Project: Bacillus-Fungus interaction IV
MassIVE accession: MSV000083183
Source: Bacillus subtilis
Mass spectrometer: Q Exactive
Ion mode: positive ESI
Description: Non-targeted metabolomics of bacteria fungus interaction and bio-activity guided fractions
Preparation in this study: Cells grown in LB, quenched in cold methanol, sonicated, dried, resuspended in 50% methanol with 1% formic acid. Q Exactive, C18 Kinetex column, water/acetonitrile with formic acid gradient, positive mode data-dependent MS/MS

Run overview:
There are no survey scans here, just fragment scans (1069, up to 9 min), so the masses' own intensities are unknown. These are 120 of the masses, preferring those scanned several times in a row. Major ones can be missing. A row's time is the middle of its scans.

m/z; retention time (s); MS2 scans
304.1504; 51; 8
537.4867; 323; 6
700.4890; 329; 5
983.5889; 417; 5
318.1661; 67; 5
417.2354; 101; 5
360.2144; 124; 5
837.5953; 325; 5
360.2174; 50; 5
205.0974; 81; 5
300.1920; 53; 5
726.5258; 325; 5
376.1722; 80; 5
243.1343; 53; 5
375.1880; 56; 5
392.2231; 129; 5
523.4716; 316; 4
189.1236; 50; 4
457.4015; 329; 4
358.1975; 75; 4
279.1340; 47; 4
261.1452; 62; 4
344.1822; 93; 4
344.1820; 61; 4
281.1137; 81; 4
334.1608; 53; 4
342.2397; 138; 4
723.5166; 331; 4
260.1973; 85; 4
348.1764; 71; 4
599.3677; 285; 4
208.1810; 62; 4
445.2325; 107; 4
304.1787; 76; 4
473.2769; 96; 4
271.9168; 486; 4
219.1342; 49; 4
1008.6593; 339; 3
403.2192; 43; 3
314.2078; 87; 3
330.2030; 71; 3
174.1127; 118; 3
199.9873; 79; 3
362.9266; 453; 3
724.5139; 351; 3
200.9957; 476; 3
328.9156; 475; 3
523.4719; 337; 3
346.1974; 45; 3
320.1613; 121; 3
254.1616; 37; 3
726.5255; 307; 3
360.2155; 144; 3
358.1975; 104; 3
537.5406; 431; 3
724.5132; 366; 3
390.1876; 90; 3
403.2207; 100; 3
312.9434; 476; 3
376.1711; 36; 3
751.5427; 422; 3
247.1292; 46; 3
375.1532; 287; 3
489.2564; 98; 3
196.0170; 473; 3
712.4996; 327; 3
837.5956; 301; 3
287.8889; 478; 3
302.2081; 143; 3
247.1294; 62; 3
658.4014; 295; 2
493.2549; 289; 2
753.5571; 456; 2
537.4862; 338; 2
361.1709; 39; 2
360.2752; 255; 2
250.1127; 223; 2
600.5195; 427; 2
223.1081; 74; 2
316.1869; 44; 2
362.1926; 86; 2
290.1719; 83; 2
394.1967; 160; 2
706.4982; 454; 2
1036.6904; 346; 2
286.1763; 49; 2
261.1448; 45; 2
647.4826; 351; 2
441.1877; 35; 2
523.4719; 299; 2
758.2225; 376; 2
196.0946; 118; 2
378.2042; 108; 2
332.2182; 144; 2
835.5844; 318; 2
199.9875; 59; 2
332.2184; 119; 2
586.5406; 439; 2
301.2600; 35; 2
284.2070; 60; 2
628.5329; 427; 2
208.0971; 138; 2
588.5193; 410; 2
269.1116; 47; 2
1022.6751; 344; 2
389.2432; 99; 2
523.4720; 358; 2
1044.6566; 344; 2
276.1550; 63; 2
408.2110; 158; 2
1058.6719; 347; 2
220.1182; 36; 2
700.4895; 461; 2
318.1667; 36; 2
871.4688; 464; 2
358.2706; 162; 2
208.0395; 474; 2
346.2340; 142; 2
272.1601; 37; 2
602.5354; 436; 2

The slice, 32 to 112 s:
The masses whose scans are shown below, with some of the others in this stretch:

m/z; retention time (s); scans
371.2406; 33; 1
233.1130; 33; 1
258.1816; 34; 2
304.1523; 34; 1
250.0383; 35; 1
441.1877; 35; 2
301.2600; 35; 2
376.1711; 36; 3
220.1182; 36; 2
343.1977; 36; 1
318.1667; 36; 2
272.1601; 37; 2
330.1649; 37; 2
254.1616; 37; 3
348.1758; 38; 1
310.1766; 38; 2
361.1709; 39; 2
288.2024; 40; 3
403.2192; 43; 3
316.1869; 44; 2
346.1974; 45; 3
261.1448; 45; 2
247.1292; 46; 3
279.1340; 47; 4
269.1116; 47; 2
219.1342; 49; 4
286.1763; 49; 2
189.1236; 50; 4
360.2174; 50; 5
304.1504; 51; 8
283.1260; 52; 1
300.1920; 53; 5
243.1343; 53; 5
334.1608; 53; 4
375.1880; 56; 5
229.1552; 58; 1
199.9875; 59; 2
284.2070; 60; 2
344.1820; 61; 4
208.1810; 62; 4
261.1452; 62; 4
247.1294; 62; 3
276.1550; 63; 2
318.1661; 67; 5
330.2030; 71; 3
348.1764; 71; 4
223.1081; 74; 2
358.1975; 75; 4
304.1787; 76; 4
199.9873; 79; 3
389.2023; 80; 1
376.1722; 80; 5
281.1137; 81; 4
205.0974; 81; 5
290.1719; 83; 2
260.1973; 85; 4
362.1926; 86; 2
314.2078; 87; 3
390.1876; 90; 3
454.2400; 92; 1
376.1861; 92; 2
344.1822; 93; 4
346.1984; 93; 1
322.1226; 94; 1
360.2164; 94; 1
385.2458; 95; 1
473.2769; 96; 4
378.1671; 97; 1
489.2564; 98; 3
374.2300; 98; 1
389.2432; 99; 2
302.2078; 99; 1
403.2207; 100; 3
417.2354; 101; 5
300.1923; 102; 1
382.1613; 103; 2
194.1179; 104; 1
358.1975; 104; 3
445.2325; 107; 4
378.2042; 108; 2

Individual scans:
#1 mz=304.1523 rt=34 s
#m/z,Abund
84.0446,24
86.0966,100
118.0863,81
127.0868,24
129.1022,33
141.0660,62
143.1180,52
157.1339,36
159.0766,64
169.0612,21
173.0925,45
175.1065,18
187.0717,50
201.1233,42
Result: Assigned product ions: 118.0863 C5H12NO2+, 86.0966 C5H12N+. C12H22N3O6+; most likely C12H21N3O6 as [M+H]+. No structure assigned.

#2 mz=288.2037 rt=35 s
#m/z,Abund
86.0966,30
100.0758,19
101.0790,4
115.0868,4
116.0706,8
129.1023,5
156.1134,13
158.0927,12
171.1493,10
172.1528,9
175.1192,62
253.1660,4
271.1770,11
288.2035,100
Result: Diagnostic: 86.0966 leucine/isoleucine immonium. Level 3: C12H25N5O3 | [M+H]+ | isoleucylarginine or isomer | CCC(C)C(N)C(=O)NC(CCCN=C(N)N)C(=O)O. Compound class: Organic acids and derivatives > Carboxylic acids and derivatives.

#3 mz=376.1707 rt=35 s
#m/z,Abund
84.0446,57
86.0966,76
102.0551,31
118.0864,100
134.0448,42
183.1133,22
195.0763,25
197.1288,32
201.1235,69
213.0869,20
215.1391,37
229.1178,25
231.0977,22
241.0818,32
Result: Peaks explained: 201.1235 C9H17N2O3+, 118.0864 C5H12NO2+, 86.0966 C5H12N+, 84.0446 C4H6NO+. C15H26N3O8+; most likely C15H25N3O8 as [M+H]+. No structure assigned.

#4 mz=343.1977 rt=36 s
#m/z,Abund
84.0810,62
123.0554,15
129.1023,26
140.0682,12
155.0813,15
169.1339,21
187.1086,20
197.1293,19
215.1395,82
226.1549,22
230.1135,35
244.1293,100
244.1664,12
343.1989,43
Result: Assigned product ions: 244.1293 C10H18N3O4+, 230.1135 C9H16N3O4+, 215.1395 C10H19N2O3+, 84.0810 C5H10N+. C15H27N4O5+; most likely C15H26N4O5 as [M+H]+. No structure assigned.

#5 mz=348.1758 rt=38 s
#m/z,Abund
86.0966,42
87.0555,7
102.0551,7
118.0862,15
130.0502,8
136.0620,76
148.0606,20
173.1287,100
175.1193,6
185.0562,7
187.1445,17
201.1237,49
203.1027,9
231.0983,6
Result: Fragments: 201.1237 C9H17N2O3+, 173.1287 C8H17N2O2+. C14H26N3O7+; most likely C14H25N3O7 as [M+H]+. No structure assigned. Class: Polypeptides.

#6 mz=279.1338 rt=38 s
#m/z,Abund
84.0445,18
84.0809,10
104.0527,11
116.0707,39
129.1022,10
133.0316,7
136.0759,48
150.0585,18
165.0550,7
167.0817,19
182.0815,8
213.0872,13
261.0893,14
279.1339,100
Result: Fragments: 136.0759 C8H10NO+, 116.0707 C5H10NO2+. C14H19N2O4+; most likely C14H18N2O4 as [M+H]+. No structure assigned. Class: Carboxylic acids and derivatives.

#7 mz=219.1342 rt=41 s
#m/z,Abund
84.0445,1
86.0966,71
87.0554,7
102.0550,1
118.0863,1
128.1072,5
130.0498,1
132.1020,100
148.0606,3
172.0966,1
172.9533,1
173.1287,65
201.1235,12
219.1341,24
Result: The precursor loses H2O (water) to 201.1235, CH2O2 (formic acid (or H2O + CO)) to 173.1287, C3H5NO2 (a serine residue) to 132.1020. Diagnostic: 86.0966 leucine/isoleucine immonium. Serylleucine, C9H18N2O4, [M+H]+, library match (level 2). SMILES CC(C)CC(NC(=O)C(N)CO)C(=O)O Isomers are not excluded. (Organic acids and derivatives > Carboxylic acids and derivatives)

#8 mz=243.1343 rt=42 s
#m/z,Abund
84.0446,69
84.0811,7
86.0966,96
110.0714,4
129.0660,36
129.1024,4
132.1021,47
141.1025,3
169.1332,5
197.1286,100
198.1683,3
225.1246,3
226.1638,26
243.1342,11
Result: Fragments: 197.1286 C10H17N2O2+, 132.1021 C6H14NO2+, 86.0966 C5H12N+, 84.0446 C4H6NO+. Ion formula C11H19N2O4+; adduct and structure open. Class: Carboxylic acids and derivatives.

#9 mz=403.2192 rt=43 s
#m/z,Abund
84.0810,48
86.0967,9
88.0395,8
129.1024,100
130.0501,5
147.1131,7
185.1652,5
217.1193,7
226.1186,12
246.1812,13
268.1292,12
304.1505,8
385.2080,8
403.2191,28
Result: Fragments: 268.1292 C12H18N3O4+, 246.1812 C11H24N3O3+, 226.1186 C10H16N3O3+, 129.1024 C6H13N2O+, 86.0967 C5H12N+, 84.0810 C5H10N+. C17H31N4O7+; most likely C17H30N4O7 as [M+H]+. No structure assigned. Class: Polypeptides.
Candidates for C17H30N4O7 [M+H]+, with the chance of each:
CC(=O)NC(CC(=O)O)C(=O)NC(CCCCN)C(=O)NC(C(=O)O)C(C)C (in silico): 0.16
something else: 0.84

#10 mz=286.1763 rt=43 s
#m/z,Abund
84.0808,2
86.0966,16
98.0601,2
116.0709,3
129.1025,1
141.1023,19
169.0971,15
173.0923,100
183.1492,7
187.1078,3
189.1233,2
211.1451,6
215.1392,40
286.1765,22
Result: Assigned product ions: 215.1392 C10H19N2O3+, 183.1492 C10H19N2O+, 173.0923 C7H13N2O3+, 169.0971 C8H13N2O2+, 141.1023 C7H13N2O+, 86.0966 C5H12N+. C13H24N3O4+; most likely C13H23N3O4 as [M+H]+. No structure assigned. Class: Carboxylic acids and derivatives.

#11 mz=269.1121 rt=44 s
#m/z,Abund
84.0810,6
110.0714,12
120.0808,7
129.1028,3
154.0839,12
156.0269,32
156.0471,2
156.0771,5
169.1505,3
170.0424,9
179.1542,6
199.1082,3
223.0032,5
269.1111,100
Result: Peaks explained: 170.0424 C5H9NNaO4+, 156.0269 C4H7NNaO4+, 154.0839 C6H13NNaO2+, 120.0808 C8H10N+. C10H18N2NaO5+; most likely C10H18N2O5 as [M+Na]+. No structure assigned.
Candidates for C10H18N2O5 [M+Na]+, with the chance of each:
aspartylleucine, CC(C)CC(NC(=O)C(N)CC(=O)O)C(=O)O: 0.06
Asp-Ile, CCC(C)C(NC(=O)C(N)CC(=O)O)C(=O)O: 0.06
something else: 0.88

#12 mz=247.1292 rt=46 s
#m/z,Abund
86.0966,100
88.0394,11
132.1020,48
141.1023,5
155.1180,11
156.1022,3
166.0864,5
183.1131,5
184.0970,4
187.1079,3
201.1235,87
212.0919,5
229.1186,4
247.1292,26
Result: Comes out with scan 11, and the two masses fit one molecule, C10H18N2O5, as [M+Na]+ there and [M+H]+ here. The ion is then C10H19N2O5+.
Candidates for C10H18N2O5 [M+H]+, with the chance of each:
beta-Aspartylleucine, CC(C)CC(NC(=O)CC(N)C(=O)O)C(=O)O: 0.43
Asp-Ile, CCC(C)C(NC(=O)C(N)CC(=O)O)C(=O)O: 0.03
something else: 0.54

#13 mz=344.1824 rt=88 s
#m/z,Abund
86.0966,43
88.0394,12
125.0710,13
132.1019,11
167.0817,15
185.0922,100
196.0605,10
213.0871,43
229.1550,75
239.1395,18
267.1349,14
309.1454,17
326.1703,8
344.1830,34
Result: Precursor loses H2O + NH3 to 309.1454. Fragments: 229.1550 C11H21N2O3+, 185.0922 C8H13N2O3+, 86.0966 C5H12N+. Tentatively Asp-Pro-Ile, CCC(C)C(NC(=O)C1CCCN1C(=O)C(N)CC(=O)O)C(=O)O or a related isomer (C15H25N3O6, [M+H]+).
Candidates for C15H25N3O6 [M+H]+, with the chance of each:
Asp-Pro-Ile, CCC(C)C(NC(=O)C1CCCN1C(=O)C(N)CC(=O)O)C(=O)O: 0.34
Asp-Pro-Leu, CC(C)CC(NC(=O)C1CCCN1C(=O)C(N)CC(=O)O)C(=O)O: 0.16
something else: 0.50

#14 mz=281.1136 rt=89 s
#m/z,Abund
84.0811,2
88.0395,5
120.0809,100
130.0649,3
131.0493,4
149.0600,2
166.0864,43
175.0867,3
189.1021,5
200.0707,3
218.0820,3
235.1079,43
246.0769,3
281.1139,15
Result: Precursor loses CH2O2 to 235.1079. Fragment formulas: 235.1079 C12H15N2O3+, 189.1021 C11H13N2O+, 166.0864 C9H12NO2+, 120.0809 C8H10N+, 88.0395 C3H6NO2+. Tentatively beta-aspartyl-phenylalanine, NC(CC(=O)NC(Cc1ccccc1)C(=O)O)C(=O)O (C13H16N2O5, [M+H]+).
Candidates for C13H16N2O5 [M+H]+, with the chance of each:
beta-aspartyl-phenylalanine, NC(CC(=O)NC(Cc1ccccc1)C(=O)O)C(=O)O: 0.59
Asp-Phe, NC(CC(=O)O)C(=O)NC(Cc1ccccc1)C(=O)O: 0.05
something else: 0.36

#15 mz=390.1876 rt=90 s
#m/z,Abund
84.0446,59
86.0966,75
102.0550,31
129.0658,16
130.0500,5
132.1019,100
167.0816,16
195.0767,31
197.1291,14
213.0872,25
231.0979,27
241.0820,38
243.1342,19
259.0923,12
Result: Peaks explained: 241.0820 C10H13N2O5+, 132.1019 C6H14NO2+, 86.0966 C5H12N+, 84.0446 C4H6NO+. Tentatively Glu-Glu-Leu, CC(C)CC(NC(=O)C(CCC(=O)O)NC(=O)C(N)CCC(=O)O)C(=O)O or a related isomer (C16H27N3O8, [M+H]+). Class: Polypeptides.
Candidates for C16H27N3O8 [M+H]+, with the chance of each:
Glu-Glu-Leu, CC(C)CC(NC(=O)C(CCC(=O)O)NC(=O)C(N)CCC(=O)O)C(=O)O: 0.34
Glu-Glu-Ile, CCC(C)C(NC(=O)C(CCC(=O)O)NC(=O)C(N)CCC(=O)O)C(=O)O: 0.10
something else: 0.56

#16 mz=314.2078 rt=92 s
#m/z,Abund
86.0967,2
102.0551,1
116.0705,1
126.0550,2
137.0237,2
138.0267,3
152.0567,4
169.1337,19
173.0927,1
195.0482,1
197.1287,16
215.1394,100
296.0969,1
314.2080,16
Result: Assigned ions: 215.1394 C10H19N2O3+, 197.1287 C10H17N2O2+, 169.1337 C9H17N2O+. [M+H]+ of C15H27N3O4; probably Val-Pro-Val, CC(C)C(N)C(=O)N1CCCC1C(=O)NC(C(=O)O)C(C)C or a near isomer.

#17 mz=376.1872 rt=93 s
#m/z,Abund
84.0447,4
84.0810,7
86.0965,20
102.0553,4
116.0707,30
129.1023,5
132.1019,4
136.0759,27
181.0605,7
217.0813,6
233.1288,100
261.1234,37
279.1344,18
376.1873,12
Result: Assigned ions: 261.1234 C14H17N2O3+, 233.1288 C13H17N2O2+, 136.0759 C8H10NO+, 116.0707 C5H10NO2+. [M+H]+ of C19H25N3O5; probably Pro-Tyr-Pro, O=C(NC(Cc1ccc(O)cc1)C(=O)N1CCCC1C(=O)O)C1CCCN1 or a near isomer.

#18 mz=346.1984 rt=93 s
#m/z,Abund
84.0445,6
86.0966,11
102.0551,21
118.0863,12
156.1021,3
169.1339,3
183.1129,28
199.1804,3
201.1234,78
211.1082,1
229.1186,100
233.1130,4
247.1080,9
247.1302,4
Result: Peaks explained: 229.1186 C10H17N2O4+, 201.1234 C9H17N2O3+, 183.1129 C9H15N2O2+. C15H28N3O6+; most likely C15H27N3O6 as [M+H]+. No structure assigned. Class: Polypeptides.
Candidates for C15H27N3O6 [M+H]+, with the chance of each:
Glu-Val-Val, CC(C)C(NC(=O)C(NC(=O)C(N)CCC(=O)O)C(C)C)C(=O)O: 0.45
Val-Glu-Val, CC(C)C(N)C(=O)NC(CCC(=O)O)C(=O)NC(C(=O)O)C(C)C: 0.04
Leu-Asp-Val, CC(C)CC(N)C(=O)NC(CC(=O)O)C(=O)NC(C(=O)O)C(C)C: 0.03
something else: 0.48

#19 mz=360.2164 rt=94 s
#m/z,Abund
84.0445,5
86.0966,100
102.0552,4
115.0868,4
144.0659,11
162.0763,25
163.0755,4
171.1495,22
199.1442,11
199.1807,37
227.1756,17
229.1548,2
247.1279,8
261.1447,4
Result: Low-mass fragments fit 171.1495 C9H19N2O+, 144.0659 C6H10NO3+, 86.0966 C5H12N+.

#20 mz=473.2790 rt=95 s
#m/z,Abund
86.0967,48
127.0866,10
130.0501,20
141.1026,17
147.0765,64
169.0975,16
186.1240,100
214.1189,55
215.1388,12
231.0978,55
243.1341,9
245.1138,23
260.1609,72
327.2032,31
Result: Low-mass fragments fit 169.0975 C8H13N2O2+, 147.0765 C5H11N2O3+, 141.1026 C7H13N2O+, 130.0501 C5H8NO3+, 86.0967 C5H12N+. Ranked ion formulas (unconfirmed): C22H41N4O5S+, score 0.14.

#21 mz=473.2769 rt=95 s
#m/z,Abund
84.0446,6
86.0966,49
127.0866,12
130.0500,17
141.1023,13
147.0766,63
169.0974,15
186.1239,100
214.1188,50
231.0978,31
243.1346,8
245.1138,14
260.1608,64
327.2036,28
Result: Low-mass fragments fit 169.0974 C8H13N2O2+, 147.0766 C5H11N2O3+, 141.1023 C7H13N2O+, 130.0500 C5H8NO3+, 86.0966 C5H12N+. Ranked ion formulas (unconfirmed): C25H37N4O5+, score 0.13.

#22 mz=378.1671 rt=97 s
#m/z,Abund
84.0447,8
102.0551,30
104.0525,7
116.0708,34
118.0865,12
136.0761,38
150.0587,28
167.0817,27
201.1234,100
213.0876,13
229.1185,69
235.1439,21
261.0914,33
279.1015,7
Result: Fragment formulas: 261.0914 C10H17N2O4S+, 229.1185 C10H17N2O4+, 201.1234 C9H17N2O3+, 136.0761 C8H10NO+, 116.0708 C5H10NO2+, 102.0551 C4H8NO2+. C15H28N3O6S+; most likely C15H27N3O6S as [M+H]+. No structure assigned. Class: Polypeptides.
Candidates for C15H27N3O6S [M+H]+, with the chance of each:
Val-Glu-Met, CSCCC(NC(=O)C(CCC(=O)O)NC(=O)C(N)C(C)C)C(=O)O: 0.44
Glu-Val-Met, CSCCC(NC(=O)C(NC(=O)C(N)CCC(=O)O)C(C)C)C(=O)O: 0.03
something else: 0.53

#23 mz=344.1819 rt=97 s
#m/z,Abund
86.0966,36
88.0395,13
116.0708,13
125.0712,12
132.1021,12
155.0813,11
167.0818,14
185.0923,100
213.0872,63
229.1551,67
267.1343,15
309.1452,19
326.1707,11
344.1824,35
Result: Precursor loses H2O to 326.1707, H2O + NH3 to 309.1452. Fragments: 229.1551 C11H21N2O3+, 185.0923 C8H13N2O3+. Tentatively Asp-Pro-Ile, CCC(C)C(NC(=O)C1CCCN1C(=O)C(N)CC(=O)O)C(=O)O or a related isomer (C15H25N3O6, [M+H]+).
Candidates for C15H25N3O6 [M+H]+, with the chance of each:
Asp-Pro-Ile, CCC(C)C(NC(=O)C1CCCN1C(=O)C(N)CC(=O)O)C(=O)O: 0.34
Asp-Pro-Leu, CC(C)CC(NC(=O)C1CCCN1C(=O)C(N)CC(=O)O)C(=O)O: 0.16
something else: 0.50

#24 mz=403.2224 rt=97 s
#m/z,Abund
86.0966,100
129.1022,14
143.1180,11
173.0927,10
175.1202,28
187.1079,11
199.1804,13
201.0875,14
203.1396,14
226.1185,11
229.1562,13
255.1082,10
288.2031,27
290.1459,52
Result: Low-mass fragments fit 143.1180 C7H15N2O+, 129.1022 C6H13N2O+, 86.0966 C5H12N+.

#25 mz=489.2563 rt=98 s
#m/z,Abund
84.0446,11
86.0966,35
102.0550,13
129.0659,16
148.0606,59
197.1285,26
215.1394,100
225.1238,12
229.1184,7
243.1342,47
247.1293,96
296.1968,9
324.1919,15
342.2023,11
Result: Assigned product ions: 247.1293 C10H19N2O5+, 243.1342 C11H19N2O4+, 215.1394 C10H19N2O3+, 197.1285 C10H17N2O2+, 148.0606 C5H10NO4+, 86.0966 C5H12N+. C21H37N4O9+; most likely C21H36N4O9 as [M+H]+. No structure assigned. Class: Polypeptides.

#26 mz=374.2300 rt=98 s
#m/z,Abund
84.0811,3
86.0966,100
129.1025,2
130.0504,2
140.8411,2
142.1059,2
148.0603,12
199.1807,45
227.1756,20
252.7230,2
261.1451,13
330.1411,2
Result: Fragment formulas: 261.1451 C11H21N2O5+, 227.1756 C12H23N2O2+, 199.1807 C11H23N2O+, 148.0603 C5H10NO4+, 86.0966 C5H12N+. Tentatively Ile-Ile-Glu, CCC(C)C(N)C(=O)NC(C(=O)NC(CCC(=O)O)C(=O)O)C(C)CC or a related isomer (C17H31N3O6, [M+H]+).
Candidates for C17H31N3O6 [M+H]+, with the chance of each:
Ile-Ile-Glu, CCC(C)C(N)C(=O)NC(C(=O)NC(CCC(=O)O)C(=O)O)C(C)CC: 0.17
Leu-Leu-Glu, CC(C)CC(N)C(=O)NC(CC(C)C)C(=O)NC(CCC(=O)O)C(=O)O: 0.10
Ile-Leu-Glu, CCC(C)C(N)C(=O)NC(CC(C)C)C(=O)NC(CCC(=O)O)C(=O)O: 0.07
Leu-Ile-Glu, CCC(C)C(NC(=O)C(N)CC(C)C)C(=O)NC(CCC(=O)O)C(=O)O: 0.05
something else: 0.61

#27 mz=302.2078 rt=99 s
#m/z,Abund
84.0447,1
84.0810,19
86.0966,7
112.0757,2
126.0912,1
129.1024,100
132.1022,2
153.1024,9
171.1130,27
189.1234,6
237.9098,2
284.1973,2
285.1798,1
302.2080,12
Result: Assigned product ions: 171.1130 C8H15N2O2+, 153.1024 C8H13N2O+, 129.1024 C6H13N2O+, 84.0810 C5H10N+. C14H28N3O4+; most likely C14H27N3O4 as [M+H]+. No structure assigned. Class: Carboxylic acids and derivatives.
Candidates for C14H27N3O4 [M+H]+, with the chance of each:
CC(=O)NC(CCCCN)C(=O)NC(CC(C)C)C(=O)O (in silico): 0.08
CCC(C)C(NC(=O)C(CCCCN)NC(C)=O)C(=O)O (in silico): 0.03
something else: 0.89

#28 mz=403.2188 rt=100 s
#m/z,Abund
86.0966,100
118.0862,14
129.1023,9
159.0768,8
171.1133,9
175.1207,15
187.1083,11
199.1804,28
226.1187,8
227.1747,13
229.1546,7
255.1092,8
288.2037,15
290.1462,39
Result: C17H31N4O7+; most likely C17H30N4O7 as [M+H]+. No structure assigned. This scan alone may not settle the call.

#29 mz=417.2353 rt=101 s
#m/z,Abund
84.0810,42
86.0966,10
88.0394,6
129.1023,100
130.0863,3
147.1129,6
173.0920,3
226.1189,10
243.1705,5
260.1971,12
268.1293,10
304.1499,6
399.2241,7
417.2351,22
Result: Assigned ions: 260.1971 C12H26N3O3+, 226.1189 C10H16N3O3+, 129.1023 C6H13N2O+, 84.0810 C5H10N+. C18H33N4O7+; most likely C18H32N4O7 as [M+H]+. No structure assigned. Class: Polypeptides.

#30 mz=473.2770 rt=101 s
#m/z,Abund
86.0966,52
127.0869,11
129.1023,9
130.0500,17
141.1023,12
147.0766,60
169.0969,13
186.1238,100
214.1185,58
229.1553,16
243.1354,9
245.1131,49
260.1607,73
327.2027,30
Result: Low-mass fragments fit 147.0766 C5H11N2O3+, 141.1023 C7H13N2O+, 130.0500 C5H8NO3+, 127.0869 C6H11N2O+, 86.0966 C5H12N+.

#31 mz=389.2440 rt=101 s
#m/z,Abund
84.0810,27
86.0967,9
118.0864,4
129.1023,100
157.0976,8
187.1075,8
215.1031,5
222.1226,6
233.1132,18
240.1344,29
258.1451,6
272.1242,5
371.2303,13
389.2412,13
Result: Ranked ion formulas (unconfirmed): C22H33N2O4+, score 0.86. The first would be C22H32N2O4 as [M+H]+. Under C22H33N2O4+: fragment formulas: 129.1023 C6H13N2O+, 84.0810 C5H10N+.

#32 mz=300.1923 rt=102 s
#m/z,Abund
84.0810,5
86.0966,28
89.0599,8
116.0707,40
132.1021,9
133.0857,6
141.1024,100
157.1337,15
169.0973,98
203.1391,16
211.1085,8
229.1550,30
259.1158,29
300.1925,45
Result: Fragment formulas: 229.1550 C11H21N2O3+, 203.1391 C9H19N2O3+, 169.0973 C8H13N2O2+, 141.1024 C7H13N2O+, 116.0707 C5H10NO2+, 86.0966 C5H12N+. C14H26N3O4+; most likely C14H25N3O4 as [M+H]+. No structure assigned. Class: Carboxylic acids and derivatives.

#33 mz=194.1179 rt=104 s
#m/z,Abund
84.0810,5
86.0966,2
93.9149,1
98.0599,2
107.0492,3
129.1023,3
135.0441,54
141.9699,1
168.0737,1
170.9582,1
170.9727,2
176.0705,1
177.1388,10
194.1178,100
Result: Assigned product ions: 135.0441 C8H7O2+, 84.0810 C5H10N+. Ion formula C11H16NO2+; adduct and structure open.

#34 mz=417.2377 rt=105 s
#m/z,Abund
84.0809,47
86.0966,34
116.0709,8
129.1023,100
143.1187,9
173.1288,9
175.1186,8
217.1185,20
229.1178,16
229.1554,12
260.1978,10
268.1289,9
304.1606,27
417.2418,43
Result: Low-mass fragments fit 173.1288 C8H17N2O2+, 143.1187 C7H15N2O+, 129.1023 C6H13N2O+, 86.0966 C5H12N+, 84.0809 C5H10N+. Ranked ion formulas (unconfirmed): C23H33N2O5+, score 0.31.

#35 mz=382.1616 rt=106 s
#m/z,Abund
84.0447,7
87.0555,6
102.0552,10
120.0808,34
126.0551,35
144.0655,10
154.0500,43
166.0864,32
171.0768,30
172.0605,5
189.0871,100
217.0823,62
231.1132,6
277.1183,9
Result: Fragments: 217.0823 C8H13N2O5+, 189.0871 C7H13N2O4+, 166.0864 C9H12NO2+, 154.0500 C7H8NO3+, 126.0551 C6H8NO2+, 120.0808 C8H10N+. [M+H]+ of C17H23N3O7; probably Ser-Glu-Phe, NC(CO)C(=O)NC(CCC(=O)O)C(=O)NC(Cc1ccccc1)C(=O)O or a near isomer.

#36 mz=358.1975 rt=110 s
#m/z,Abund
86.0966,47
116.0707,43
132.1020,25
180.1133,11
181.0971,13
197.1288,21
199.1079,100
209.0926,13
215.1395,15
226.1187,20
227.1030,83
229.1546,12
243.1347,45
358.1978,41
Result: Assigned ions: 227.1030 C10H15N2O4+, 199.1079 C9H15N2O3+. C16H28N3O6+; most likely C16H27N3O6 as [M+H]+. No structure assigned.

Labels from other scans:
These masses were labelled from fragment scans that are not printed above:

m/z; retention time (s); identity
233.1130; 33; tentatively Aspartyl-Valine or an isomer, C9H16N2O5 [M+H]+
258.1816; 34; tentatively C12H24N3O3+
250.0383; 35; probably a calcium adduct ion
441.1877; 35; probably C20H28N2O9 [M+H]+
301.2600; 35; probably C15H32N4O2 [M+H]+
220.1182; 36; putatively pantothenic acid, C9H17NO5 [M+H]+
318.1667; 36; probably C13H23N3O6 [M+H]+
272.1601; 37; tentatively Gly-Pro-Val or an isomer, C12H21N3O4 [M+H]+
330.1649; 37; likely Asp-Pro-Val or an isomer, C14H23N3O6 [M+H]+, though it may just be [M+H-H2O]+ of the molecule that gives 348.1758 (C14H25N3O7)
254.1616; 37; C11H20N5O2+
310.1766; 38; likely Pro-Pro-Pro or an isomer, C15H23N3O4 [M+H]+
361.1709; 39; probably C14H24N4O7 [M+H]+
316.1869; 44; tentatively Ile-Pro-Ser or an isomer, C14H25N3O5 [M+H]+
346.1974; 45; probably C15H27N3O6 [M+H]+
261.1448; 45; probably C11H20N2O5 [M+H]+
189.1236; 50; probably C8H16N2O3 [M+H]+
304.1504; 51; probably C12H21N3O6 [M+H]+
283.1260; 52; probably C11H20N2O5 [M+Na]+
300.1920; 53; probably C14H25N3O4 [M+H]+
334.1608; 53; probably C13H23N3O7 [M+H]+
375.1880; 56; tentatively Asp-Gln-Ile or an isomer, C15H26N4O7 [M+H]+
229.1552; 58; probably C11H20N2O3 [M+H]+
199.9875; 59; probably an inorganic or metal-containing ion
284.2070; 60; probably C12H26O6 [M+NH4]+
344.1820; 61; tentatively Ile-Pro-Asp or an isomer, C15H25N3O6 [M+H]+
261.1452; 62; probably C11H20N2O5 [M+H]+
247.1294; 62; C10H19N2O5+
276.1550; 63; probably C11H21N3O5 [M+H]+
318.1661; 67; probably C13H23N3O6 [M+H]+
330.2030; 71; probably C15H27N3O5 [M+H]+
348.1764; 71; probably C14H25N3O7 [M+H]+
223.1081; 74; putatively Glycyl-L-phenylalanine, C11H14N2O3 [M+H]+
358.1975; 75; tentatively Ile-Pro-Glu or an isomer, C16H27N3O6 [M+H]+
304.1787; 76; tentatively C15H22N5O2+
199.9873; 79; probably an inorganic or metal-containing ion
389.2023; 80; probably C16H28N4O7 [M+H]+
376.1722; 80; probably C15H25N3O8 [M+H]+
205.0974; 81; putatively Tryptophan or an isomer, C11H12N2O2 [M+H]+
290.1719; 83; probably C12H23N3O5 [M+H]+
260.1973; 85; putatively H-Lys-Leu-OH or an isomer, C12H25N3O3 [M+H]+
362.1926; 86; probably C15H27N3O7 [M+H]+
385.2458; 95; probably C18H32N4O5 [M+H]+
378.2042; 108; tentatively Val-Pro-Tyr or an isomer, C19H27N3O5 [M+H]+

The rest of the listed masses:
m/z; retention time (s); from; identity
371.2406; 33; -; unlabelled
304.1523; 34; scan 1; probably C12H21N3O6 [M+H]+
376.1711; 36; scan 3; probably C15H25N3O8 [M+H]+
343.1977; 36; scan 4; probably C15H26N4O5 [M+H]+
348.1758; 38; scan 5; probably C14H25N3O7 [M+H]+
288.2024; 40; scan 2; tentatively isoleucylarginine or an isomer, C12H25N5O3 [M+H]+
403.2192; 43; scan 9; probably C17H30N4O7 [M+H]+
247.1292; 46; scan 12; probably C10H18N2O5 [M+H]+
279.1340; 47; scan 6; probably C14H18N2O4 [M+H]+
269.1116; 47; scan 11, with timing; probably [M+Na]+ of the molecule that gives 247.1292 (C10H18N2O5)
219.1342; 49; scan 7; putatively Serylleucine or an isomer, C9H18N2O4 [M+H]+
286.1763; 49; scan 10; probably C13H23N3O4 [M+H]+
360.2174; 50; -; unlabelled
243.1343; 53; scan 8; C11H19N2O4+
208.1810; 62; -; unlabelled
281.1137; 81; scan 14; tentatively beta-aspartyl-phenylalanine, C13H16N2O5 [M+H]+
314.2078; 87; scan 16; likely Val-Pro-Val or an isomer, C15H27N3O4 [M+H]+
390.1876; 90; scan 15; tentatively Glu-Glu-Leu or an isomer, C16H27N3O8 [M+H]+
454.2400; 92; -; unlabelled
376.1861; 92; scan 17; likely Pro-Tyr-Pro or an isomer, C19H25N3O5 [M+H]+
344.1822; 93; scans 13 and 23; tentatively Asp-Pro-Ile or an isomer, C15H25N3O6 [M+H]+
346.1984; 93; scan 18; probably C15H27N3O6 [M+H]+
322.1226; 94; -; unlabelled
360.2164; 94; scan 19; unlabelled
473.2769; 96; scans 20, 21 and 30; unlabelled
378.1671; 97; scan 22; probably C15H27N3O6S [M+H]+
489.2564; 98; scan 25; probably C21H36N4O9 [M+H]+
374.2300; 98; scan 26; tentatively Ile-Ile-Glu or an isomer, C17H31N3O6 [M+H]+
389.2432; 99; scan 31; unlabelled
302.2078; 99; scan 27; probably C14H27N3O4 [M+H]+
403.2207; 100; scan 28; probably C17H30N4O7 [M+H]+
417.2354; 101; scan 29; probably C18H32N4O7 [M+H]+
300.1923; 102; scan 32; probably C14H25N3O4 [M+H]+
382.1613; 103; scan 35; likely Ser-Glu-Phe or an isomer, C17H23N3O7 [M+H]+
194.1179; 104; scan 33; C11H16NO2+
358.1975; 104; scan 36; probably C16H27N3O6 [M+H]+
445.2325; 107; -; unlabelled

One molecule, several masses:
- At 46 s, 2 masses probably come from one molecule, C10H18N2O5: 247.1292 [M+H]+ and 269.1116 [M+Na]+.